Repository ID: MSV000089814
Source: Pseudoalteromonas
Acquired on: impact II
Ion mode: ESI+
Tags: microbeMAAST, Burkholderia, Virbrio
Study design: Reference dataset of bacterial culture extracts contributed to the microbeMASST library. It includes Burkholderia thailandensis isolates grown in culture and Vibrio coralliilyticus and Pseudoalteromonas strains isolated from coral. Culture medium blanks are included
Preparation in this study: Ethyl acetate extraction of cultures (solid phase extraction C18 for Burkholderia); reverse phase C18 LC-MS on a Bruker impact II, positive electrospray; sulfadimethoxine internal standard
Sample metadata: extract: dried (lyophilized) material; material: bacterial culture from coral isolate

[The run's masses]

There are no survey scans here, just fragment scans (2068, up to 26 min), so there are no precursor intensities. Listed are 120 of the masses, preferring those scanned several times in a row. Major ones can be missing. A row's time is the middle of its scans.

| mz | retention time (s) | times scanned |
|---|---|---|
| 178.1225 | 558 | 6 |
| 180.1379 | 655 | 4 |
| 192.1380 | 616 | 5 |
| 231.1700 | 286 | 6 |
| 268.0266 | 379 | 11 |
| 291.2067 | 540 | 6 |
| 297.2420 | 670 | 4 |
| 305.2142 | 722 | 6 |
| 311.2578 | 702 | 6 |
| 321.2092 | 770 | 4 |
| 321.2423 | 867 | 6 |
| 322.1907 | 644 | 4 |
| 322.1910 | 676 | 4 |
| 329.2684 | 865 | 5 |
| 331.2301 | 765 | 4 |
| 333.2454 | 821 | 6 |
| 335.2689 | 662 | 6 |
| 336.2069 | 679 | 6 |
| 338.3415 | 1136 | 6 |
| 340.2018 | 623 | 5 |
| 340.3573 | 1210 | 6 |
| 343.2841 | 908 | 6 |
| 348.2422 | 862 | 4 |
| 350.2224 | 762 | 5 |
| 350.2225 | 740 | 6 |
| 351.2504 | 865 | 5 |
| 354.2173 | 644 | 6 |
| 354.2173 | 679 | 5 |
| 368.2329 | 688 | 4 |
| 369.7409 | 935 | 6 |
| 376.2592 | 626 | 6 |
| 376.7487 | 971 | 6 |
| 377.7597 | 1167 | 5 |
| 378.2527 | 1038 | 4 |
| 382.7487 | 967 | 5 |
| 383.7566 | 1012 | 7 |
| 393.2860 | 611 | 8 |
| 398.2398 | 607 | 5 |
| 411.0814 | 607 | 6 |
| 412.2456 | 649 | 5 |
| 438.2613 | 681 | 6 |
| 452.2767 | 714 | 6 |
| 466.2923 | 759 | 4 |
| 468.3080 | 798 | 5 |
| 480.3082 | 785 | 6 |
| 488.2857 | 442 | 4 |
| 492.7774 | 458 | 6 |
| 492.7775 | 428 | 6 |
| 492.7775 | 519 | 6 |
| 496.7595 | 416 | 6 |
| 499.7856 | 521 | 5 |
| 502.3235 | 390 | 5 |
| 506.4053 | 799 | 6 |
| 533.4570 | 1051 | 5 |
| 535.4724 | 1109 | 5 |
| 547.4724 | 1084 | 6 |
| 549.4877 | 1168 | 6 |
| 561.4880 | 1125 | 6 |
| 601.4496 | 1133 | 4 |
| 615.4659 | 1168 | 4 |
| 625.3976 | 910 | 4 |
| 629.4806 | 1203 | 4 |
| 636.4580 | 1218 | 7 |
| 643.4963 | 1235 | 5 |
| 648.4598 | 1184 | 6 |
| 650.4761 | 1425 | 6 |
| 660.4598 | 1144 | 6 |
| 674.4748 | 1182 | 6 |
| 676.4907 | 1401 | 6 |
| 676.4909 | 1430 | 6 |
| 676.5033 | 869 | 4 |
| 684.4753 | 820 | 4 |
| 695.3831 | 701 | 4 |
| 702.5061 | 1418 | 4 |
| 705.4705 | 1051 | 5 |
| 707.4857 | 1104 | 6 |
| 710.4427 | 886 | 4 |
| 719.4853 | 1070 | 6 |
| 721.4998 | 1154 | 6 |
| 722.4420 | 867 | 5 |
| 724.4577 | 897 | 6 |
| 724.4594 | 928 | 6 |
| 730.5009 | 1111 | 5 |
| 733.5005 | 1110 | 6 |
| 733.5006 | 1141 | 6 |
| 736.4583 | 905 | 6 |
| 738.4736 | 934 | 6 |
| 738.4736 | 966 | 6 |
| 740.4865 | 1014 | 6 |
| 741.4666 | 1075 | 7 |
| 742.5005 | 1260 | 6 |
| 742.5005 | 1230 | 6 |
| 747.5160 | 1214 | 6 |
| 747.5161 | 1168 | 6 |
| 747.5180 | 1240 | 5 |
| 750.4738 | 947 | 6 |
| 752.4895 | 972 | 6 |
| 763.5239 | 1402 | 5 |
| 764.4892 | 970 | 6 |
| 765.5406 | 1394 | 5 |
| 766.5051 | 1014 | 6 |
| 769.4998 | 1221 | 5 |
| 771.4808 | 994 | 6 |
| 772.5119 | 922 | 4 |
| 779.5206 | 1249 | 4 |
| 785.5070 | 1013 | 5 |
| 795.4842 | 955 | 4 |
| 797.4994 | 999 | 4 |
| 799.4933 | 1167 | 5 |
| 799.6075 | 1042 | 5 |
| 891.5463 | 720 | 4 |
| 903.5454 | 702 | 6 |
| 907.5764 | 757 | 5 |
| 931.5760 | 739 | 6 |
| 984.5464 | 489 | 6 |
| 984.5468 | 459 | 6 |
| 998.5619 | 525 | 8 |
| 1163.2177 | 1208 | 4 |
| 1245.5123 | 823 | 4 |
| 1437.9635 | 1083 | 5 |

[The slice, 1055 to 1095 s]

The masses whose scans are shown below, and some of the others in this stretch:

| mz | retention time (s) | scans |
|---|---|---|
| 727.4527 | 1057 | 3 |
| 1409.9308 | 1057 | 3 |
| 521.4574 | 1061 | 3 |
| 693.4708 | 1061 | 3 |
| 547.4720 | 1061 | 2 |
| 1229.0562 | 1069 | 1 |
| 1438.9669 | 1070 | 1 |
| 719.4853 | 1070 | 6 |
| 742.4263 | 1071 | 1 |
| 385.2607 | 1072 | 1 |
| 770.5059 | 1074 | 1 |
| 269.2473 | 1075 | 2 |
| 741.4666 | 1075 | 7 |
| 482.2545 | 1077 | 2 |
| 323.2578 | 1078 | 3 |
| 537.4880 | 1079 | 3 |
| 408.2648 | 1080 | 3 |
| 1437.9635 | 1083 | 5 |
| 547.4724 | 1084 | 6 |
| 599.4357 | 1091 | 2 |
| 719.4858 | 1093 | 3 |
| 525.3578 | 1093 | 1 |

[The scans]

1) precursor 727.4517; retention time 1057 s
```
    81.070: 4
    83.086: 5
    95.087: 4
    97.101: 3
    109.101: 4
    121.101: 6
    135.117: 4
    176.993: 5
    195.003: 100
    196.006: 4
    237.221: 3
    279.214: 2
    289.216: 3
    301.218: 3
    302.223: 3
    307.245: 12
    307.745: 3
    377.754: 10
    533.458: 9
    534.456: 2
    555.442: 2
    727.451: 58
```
Fragments with one fitting formula: 121.101 C9H13+, 83.086 C6H11+. No formula scored well. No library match.

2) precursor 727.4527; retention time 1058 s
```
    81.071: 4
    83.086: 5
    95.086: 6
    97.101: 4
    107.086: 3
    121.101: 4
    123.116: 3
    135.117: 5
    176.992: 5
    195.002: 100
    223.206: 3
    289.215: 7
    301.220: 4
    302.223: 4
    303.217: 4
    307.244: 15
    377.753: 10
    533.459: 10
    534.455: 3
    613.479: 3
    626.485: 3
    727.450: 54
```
Fragments with one fitting formula: 135.117 C10H15+, 95.086 C7H11+. No formula scored well. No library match.

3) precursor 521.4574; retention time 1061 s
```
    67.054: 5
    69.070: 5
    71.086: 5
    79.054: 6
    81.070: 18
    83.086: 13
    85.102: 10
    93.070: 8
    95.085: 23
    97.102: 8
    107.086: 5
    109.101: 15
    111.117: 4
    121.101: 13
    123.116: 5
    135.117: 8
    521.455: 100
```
Likely formula C33H62O5 ([M+H-H2O]+, ion C33H61O4+). Likely class: Glycerolipids.

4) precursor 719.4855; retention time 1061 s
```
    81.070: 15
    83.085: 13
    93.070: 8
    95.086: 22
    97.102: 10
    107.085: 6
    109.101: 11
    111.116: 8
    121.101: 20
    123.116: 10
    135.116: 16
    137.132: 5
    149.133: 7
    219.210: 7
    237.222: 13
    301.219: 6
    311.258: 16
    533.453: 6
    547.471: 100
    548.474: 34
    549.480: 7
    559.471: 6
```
Best ion formula, uncertain: C38H72O10P+.

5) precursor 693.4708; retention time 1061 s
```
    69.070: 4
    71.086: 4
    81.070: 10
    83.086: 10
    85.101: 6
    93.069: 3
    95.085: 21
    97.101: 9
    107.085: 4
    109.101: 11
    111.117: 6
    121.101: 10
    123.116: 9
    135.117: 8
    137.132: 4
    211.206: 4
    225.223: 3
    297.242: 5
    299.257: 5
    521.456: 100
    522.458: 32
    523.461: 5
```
Likely formula C36H69O10P ([M+H]+, ion C36H70O10P+).

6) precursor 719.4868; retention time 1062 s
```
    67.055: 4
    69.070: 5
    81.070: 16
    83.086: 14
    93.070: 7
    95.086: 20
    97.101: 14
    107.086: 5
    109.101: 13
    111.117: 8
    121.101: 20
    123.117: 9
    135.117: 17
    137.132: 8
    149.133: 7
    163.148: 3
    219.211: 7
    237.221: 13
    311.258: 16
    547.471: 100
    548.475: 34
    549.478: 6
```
Best ion formula, uncertain: C38H72O10P+.

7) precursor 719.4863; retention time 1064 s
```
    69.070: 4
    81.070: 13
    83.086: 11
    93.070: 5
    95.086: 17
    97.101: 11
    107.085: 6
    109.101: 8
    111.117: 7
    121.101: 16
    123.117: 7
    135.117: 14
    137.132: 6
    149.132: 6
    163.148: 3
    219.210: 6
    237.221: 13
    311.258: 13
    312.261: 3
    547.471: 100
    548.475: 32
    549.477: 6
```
Best ion formula, uncertain: C38H72O10P+.

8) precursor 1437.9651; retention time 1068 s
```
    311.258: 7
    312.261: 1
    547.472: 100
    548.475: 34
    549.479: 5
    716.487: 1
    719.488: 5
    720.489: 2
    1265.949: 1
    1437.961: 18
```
Best ion formula, uncertain: C76H143O20P2+. This ion alone may not settle the call. Some main peaks are unassigned, so the spectrum may be mixed.

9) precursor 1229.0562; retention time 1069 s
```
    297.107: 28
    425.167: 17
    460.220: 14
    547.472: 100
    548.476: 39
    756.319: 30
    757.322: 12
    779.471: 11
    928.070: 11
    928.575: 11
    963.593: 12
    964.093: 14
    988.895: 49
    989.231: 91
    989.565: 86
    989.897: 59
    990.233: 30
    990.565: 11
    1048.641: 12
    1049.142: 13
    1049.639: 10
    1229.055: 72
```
No formula scored well. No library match.

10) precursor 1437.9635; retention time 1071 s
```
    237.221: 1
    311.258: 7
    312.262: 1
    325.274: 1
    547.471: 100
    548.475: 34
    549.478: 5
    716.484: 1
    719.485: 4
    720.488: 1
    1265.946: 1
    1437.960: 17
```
The ion is C76H143O20P2+. This ion alone may not settle the call. Some main peaks are unassigned, so the spectrum may be mixed.

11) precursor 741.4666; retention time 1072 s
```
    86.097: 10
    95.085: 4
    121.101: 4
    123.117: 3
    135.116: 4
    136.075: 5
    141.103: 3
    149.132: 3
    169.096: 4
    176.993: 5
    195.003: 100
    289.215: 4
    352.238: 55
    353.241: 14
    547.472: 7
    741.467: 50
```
Likely formula C38H71O10P ([M+Na]+, ion C38H71NaO10P+). Likely class: Glycerophospholipids.

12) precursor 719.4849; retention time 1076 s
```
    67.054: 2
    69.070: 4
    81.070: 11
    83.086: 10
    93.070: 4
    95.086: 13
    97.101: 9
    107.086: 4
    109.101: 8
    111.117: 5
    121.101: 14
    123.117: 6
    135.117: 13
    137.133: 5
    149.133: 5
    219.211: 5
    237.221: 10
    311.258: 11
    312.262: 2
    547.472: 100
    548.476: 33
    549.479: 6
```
Best ion formula, uncertain: C38H72O10P+.

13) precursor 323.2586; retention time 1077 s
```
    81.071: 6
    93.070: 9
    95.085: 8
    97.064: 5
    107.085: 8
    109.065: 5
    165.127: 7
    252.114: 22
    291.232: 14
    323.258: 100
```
Losses from the precursor: CH4O to 291.232. Likely formula C20H34O3 ([M+H]+, ion C20H35O3+).

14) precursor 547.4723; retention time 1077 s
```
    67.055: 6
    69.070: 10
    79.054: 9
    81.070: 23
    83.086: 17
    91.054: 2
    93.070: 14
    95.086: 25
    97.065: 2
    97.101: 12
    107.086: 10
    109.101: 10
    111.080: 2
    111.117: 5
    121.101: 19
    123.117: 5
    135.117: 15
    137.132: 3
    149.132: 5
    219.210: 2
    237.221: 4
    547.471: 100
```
The ion is C35H63O4+. Likely class: Glycerolipids.

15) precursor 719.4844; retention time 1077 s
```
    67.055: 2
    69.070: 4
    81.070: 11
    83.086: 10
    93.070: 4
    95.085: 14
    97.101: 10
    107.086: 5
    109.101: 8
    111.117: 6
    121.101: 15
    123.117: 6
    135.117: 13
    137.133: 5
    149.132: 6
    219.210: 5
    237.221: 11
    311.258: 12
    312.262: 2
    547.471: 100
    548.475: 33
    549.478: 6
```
Best ion formula, uncertain: C38H72O10P+.

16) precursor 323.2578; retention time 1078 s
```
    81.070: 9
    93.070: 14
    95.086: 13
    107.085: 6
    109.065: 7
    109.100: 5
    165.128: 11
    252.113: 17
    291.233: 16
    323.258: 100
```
Losses from the precursor: CH4O to 291.233. Likely formula C20H34O3 ([M+H]+, ion C20H35O3+).

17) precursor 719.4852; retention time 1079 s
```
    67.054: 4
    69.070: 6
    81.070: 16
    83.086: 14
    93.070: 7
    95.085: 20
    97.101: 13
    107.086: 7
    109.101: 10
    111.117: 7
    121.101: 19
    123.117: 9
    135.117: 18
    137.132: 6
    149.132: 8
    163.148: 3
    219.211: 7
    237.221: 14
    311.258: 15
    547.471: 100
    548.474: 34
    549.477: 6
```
Best ion formula, uncertain: C38H72O10P+.

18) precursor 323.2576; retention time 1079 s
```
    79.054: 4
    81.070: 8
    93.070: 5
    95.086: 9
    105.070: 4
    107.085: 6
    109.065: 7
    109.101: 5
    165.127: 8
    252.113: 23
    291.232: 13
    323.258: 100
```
Losses from the precursor: CH4O to 291.232. Likely formula C20H34O3 ([M+H]+, ion C20H35O3+).

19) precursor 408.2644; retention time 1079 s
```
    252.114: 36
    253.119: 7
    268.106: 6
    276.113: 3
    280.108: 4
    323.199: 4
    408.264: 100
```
Formula candidates: C25H34N3O2+, score 0.35. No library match.

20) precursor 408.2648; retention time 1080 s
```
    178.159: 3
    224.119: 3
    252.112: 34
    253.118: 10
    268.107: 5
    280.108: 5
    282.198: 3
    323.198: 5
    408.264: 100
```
Formula candidates: C25H34N3O2+, score 0.35. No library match.

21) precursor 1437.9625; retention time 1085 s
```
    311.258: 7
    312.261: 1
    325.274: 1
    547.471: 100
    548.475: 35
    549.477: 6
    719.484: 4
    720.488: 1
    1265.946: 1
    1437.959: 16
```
Best ion formula, uncertain: C76H143O20P2+. This ion alone may not settle the call. Some main peaks are unassigned, so the spectrum may be mixed.

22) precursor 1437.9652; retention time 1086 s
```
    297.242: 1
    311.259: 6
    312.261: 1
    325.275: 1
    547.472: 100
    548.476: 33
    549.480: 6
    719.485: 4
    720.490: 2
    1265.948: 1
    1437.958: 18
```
Best ion formula, uncertain: C76H143O20P2+. This ion alone may not settle the call. Some main peaks are unassigned, so the spectrum may be mixed.

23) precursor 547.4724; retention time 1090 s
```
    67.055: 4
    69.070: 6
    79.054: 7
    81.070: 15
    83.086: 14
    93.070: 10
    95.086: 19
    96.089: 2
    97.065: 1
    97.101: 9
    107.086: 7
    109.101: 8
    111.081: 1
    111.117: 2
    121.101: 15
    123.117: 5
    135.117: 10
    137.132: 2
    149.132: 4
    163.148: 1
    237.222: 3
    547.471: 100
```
Best ion formula, uncertain: C35H63O4+.

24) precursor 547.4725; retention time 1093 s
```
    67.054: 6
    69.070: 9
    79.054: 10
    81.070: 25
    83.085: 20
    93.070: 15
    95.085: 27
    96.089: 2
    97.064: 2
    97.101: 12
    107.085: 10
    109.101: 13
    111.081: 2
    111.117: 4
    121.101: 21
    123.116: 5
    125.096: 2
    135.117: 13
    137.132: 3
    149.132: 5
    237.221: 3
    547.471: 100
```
Best ion formula, uncertain: C35H63O4+.

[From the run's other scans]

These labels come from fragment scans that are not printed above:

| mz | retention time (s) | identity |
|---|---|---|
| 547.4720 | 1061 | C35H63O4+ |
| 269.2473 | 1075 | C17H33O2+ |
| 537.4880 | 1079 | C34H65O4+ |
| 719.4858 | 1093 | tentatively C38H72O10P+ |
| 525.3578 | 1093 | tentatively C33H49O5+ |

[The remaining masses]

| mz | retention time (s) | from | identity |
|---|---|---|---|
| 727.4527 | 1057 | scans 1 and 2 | unlabelled |
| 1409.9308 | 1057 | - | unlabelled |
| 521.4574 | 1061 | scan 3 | probably C33H62O5 [M+H-H2O]+ |
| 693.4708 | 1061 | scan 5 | probably C36H69O10P [M+H]+ |
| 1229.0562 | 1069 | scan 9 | unlabelled |
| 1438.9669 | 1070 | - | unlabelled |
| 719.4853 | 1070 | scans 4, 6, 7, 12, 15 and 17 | tentatively C38H72O10P+ |
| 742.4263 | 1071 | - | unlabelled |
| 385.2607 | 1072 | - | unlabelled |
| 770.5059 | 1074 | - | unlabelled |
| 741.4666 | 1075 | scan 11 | probably C38H71O10P [M+Na]+ |
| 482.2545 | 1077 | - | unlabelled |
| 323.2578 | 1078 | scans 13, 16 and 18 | probably C20H34O3 [M+H]+ |
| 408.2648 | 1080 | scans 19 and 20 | unlabelled |
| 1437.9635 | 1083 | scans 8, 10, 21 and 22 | tentatively C76H143O20P2+ (the spectrum may be mixed) |
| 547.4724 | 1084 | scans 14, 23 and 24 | C35H63O4+ |
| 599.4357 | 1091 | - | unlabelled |